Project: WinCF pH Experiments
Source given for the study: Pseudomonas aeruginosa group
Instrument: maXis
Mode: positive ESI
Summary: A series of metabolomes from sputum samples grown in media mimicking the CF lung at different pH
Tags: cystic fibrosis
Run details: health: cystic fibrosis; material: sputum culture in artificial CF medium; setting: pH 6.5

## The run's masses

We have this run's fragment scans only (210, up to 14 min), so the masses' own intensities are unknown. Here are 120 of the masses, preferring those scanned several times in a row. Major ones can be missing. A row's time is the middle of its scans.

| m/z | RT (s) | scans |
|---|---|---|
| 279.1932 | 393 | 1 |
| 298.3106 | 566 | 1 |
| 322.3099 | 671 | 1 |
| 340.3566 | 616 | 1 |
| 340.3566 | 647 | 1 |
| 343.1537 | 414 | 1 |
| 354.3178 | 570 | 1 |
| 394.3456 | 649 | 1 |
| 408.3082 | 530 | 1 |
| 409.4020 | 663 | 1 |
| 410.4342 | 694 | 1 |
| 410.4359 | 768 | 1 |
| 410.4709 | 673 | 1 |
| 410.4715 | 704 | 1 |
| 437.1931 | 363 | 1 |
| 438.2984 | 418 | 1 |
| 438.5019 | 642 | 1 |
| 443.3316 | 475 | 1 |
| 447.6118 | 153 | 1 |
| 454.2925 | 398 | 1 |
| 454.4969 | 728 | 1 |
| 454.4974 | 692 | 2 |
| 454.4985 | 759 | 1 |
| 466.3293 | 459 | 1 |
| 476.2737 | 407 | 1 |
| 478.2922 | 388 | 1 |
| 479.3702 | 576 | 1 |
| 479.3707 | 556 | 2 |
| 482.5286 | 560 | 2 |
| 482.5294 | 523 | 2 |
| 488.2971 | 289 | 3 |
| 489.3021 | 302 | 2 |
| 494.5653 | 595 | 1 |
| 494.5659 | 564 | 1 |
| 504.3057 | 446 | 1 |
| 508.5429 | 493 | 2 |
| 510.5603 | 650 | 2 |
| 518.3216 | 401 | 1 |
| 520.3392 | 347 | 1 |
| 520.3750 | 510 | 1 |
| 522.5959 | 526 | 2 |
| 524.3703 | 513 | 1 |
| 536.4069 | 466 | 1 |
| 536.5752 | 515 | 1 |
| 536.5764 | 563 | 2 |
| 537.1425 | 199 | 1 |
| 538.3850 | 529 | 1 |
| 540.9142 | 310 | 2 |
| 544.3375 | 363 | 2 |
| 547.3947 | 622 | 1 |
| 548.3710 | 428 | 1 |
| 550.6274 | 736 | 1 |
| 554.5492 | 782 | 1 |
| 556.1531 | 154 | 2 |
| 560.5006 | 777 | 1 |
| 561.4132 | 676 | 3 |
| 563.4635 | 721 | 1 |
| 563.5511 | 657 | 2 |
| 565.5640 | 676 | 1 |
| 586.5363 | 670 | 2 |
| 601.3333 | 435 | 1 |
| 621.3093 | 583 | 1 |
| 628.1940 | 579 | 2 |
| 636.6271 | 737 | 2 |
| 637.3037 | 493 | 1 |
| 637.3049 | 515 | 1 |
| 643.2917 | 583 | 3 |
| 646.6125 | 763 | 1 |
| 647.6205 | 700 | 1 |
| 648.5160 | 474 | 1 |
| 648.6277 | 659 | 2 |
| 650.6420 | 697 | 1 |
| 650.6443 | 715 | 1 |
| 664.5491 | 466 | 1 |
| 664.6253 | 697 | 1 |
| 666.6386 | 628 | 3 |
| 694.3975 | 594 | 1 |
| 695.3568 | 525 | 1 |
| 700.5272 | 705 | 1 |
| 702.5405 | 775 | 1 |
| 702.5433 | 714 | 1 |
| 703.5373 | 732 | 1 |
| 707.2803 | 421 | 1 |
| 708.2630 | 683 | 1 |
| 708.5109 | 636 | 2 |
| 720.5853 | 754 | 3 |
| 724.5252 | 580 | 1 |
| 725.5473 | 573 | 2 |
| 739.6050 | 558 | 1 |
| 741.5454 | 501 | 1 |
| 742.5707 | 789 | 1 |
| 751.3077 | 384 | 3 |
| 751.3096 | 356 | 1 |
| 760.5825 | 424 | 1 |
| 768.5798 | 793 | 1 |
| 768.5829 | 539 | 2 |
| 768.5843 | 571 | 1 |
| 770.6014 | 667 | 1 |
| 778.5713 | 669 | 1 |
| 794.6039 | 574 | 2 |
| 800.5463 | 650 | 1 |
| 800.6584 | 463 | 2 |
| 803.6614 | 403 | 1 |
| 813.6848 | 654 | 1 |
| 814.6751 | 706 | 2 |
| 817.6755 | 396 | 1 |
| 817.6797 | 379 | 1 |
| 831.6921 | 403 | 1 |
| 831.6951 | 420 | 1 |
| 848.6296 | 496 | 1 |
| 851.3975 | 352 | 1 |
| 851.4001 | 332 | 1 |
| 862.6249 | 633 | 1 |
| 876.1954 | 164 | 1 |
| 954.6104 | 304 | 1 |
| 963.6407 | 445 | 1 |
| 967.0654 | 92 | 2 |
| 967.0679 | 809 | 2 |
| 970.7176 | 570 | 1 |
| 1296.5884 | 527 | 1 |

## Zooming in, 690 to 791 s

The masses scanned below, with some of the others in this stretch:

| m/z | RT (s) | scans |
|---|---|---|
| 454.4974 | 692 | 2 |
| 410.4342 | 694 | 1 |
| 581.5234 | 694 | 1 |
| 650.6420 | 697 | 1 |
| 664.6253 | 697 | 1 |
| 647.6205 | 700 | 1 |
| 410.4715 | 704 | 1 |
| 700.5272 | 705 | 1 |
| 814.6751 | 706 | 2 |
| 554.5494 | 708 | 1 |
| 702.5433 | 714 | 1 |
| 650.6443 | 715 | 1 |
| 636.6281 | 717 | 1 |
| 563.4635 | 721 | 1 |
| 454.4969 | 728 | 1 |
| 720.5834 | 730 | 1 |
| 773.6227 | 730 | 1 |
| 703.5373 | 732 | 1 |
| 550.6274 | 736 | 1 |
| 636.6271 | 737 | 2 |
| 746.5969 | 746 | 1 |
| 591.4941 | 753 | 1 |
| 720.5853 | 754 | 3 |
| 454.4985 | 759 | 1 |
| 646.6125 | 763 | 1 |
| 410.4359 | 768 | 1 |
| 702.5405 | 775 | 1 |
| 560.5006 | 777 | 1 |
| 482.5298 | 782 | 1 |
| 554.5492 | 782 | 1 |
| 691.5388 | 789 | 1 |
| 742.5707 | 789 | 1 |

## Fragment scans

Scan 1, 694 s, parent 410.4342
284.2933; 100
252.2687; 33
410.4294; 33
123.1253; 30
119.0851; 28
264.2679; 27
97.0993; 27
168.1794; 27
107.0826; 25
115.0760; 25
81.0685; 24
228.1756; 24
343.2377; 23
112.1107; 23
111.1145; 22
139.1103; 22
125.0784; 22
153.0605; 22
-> Tentative composition C27H56NO+. This scan alone may not settle the call. Much of the strong signal is not assigned to this ion.

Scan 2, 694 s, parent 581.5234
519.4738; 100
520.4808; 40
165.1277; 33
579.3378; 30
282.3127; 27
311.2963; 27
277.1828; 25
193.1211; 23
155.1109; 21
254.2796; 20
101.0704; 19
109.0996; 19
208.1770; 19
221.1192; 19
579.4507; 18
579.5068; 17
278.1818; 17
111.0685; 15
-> Small ions: 165.1277 C11H17O+, 101.0704 C4H9N2O+. Formula: undetermined. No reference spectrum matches.

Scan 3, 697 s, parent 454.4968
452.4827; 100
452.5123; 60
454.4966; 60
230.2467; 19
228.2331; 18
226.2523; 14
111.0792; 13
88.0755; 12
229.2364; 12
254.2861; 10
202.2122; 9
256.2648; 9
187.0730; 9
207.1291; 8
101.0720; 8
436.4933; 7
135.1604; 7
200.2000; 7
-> Composition C30H64NO+; not identified further. This scan alone may not settle the call.

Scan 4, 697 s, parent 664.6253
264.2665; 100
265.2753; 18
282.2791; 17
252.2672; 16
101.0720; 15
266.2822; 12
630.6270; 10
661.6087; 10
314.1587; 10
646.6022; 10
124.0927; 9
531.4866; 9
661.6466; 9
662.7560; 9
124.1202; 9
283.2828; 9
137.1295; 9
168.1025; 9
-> Likely formula C42H81NO4 ([M+H]+, ion C42H82NO4+).
Fragment ions: 168.1025 C9H14NO2+; 252.2672 C17H34N+; 264.2665 C18H34N+; 266.2822 C18H36N+; 282.2791 C18H36NO+

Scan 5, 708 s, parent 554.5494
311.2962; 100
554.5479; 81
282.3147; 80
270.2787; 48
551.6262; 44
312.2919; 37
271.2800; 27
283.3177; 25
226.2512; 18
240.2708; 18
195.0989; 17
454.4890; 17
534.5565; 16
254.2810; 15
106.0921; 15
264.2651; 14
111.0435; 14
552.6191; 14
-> Tentative composition C35H72NO3+.

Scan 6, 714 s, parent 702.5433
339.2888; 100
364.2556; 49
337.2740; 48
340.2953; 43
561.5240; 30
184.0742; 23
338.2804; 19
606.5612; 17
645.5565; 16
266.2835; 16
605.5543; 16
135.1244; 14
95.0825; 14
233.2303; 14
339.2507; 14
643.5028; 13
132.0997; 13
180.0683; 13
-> Composition C39H77NO7P+; not identified further.

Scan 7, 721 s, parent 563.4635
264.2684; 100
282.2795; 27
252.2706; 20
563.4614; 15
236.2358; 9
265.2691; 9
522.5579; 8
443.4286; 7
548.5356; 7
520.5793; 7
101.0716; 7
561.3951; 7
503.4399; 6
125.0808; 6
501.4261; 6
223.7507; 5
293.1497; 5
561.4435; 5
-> Likely formula C30H59NO7 ([M+NH4]+, ion C30H63N2O7+).
Ranked candidates for C30H59NO7 [M+NH4]+: CCCCCCCCCCCCCC=CC(O)C(CO)NC(=O)CCOCCOCCOCCOCCC, p=38%; something else, p=62%
Fragment ions: 101.0716 C4H9N2O+; 236.2358 C16H30N+; 264.2684 C18H34N+; 282.2795 C18H36NO+; 501.4261 C28H57N2O5+ loss of C2H6O2; 503.4399 C28H59N2O5+ loss of C2H4O2; 563.4614 precursor

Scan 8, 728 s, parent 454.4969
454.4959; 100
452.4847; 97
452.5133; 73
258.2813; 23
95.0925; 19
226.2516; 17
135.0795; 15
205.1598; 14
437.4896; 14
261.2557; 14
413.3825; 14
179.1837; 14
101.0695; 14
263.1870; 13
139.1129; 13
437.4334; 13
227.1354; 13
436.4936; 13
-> Tentative composition C30H64NO+. This scan alone may not settle the call.

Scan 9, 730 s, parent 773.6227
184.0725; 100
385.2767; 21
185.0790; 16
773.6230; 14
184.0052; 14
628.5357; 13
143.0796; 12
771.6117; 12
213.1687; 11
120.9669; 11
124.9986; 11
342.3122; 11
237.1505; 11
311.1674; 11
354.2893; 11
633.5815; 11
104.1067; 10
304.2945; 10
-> Small ions: 104.1067 C5H14NO+. Formula: undetermined. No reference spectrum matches.

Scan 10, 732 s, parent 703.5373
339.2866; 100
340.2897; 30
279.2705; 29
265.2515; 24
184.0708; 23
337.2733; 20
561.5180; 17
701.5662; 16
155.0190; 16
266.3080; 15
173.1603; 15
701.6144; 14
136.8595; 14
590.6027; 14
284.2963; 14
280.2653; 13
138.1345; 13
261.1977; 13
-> Formula: undetermined. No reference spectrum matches.

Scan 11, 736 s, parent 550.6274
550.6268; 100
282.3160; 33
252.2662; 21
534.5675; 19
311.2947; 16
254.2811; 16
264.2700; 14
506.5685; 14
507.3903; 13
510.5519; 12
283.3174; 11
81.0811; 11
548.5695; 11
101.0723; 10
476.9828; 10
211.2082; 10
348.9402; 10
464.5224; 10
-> Tentative composition C38H80N+.

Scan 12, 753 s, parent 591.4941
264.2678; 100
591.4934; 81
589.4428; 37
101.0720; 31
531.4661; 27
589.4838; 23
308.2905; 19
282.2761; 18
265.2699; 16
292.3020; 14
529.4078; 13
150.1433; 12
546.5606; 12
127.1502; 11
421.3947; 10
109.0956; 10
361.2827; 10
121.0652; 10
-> Small ions: 121.0652 C8H9O+. Formula: undetermined. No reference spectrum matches.

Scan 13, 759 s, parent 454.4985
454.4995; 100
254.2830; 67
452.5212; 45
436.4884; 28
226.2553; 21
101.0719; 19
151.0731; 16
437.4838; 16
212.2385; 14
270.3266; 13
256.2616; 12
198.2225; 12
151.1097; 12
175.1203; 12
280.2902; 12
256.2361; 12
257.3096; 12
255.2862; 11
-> Tentative composition C30H64NO+.

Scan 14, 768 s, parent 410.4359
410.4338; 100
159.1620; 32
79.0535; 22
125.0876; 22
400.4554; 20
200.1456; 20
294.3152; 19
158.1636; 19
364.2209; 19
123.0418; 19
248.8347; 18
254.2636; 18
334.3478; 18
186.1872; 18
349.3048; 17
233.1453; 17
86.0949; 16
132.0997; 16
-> Tentative composition C27H56NO+. Much of the strong signal is not assigned to this ion.

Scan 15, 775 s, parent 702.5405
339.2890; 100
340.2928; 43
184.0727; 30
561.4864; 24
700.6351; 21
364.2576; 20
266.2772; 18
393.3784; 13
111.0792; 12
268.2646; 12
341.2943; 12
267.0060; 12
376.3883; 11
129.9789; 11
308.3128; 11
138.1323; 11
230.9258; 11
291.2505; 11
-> Tentative composition C39H77NO7P+.

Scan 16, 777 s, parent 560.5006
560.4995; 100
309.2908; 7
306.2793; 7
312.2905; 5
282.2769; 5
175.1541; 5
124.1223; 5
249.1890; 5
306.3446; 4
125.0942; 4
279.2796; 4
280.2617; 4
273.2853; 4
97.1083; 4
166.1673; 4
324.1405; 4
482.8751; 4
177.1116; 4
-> Composition C34H67NNaO3+; not identified further. This ion alone may not settle the call.

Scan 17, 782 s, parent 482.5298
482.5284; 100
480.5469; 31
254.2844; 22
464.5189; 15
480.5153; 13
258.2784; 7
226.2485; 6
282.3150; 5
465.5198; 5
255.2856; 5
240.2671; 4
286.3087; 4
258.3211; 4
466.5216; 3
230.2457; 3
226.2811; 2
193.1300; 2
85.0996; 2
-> Likely formula C32H67NO ([M+H]+, ion C32H68NO+).

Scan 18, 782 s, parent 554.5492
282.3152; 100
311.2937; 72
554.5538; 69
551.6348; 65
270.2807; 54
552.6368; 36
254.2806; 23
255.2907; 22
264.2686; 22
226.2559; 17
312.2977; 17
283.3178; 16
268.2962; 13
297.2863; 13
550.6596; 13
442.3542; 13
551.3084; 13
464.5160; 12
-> Tentative composition C35H72NO3+.

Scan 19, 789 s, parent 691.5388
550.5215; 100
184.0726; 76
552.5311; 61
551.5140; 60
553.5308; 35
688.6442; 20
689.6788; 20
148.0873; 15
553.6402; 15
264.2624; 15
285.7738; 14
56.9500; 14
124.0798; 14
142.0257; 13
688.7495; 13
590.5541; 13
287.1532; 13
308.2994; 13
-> Tentative composition C37H76N2O7P+. This scan alone may not settle the call.
Fragment ions: 142.0257 C2H9NO4P+; 148.0873 C10H12O+•; 550.5215 C35H68NO3+; 551.5140 C34H67N2O3+; 552.5311 C35H70NO3+; 553.5308 C34H69N2O3+

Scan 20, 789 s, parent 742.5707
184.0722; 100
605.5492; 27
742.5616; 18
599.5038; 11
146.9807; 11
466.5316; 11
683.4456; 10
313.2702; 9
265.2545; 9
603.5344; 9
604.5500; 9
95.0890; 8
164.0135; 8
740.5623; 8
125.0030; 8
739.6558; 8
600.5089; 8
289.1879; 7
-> A weak lead: PC O-34:3, C42H80NO7P, [M+H]+. This scan alone may not settle the call.
Fragment ions: 466.5316 C32H68N+; 599.5038 C39H67O4+; 600.5089 C35H71NO4P+; 603.5344 C39H71O4+; 605.5492 C39H73O4+

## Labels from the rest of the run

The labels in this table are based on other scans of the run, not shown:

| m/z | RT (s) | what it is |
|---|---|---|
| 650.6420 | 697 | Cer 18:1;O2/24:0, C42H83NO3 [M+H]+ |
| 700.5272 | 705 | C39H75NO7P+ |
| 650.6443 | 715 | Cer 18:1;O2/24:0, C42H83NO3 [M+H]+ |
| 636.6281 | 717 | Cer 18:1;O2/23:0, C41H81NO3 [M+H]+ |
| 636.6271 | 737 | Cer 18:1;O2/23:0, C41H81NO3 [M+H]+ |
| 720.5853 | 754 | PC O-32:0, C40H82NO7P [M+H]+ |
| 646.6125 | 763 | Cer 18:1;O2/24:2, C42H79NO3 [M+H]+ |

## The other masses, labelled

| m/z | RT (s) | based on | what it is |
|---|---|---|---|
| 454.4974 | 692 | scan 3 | probably C30H64NO+ |
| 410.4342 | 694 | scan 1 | tentatively C27H56NO+ (the spectrum may be mixed) |
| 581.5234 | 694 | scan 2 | unknown |
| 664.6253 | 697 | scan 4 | probably C42H81NO4 [M+H]+ |
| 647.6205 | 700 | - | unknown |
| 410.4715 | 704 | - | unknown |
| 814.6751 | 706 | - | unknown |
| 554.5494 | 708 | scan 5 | tentatively C35H72NO3+ |
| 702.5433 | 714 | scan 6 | probably C39H77NO7P+ |
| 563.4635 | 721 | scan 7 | probably C30H59NO7 [M+NH4]+ |
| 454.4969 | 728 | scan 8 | tentatively C30H64NO+ |
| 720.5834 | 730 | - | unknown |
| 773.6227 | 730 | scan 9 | unknown |
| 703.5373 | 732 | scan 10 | unknown |
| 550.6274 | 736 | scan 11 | tentatively C38H80N+ |
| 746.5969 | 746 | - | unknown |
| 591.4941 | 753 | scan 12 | unknown |
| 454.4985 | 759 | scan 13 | tentatively C30H64NO+ |
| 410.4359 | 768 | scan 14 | tentatively C27H56NO+ (the spectrum may be mixed) |
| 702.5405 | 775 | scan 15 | tentatively C39H77NO7P+ |
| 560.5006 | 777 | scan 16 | probably C34H67NNaO3+ |
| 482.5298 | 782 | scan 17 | probably C32H67NO [M+H]+ |
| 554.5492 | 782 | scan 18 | tentatively C35H72NO3+ |
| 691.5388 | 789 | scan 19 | tentatively C37H76N2O7P+ |
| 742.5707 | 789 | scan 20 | tentatively PC O-34:3, C42H80NO7P [M+H]+ |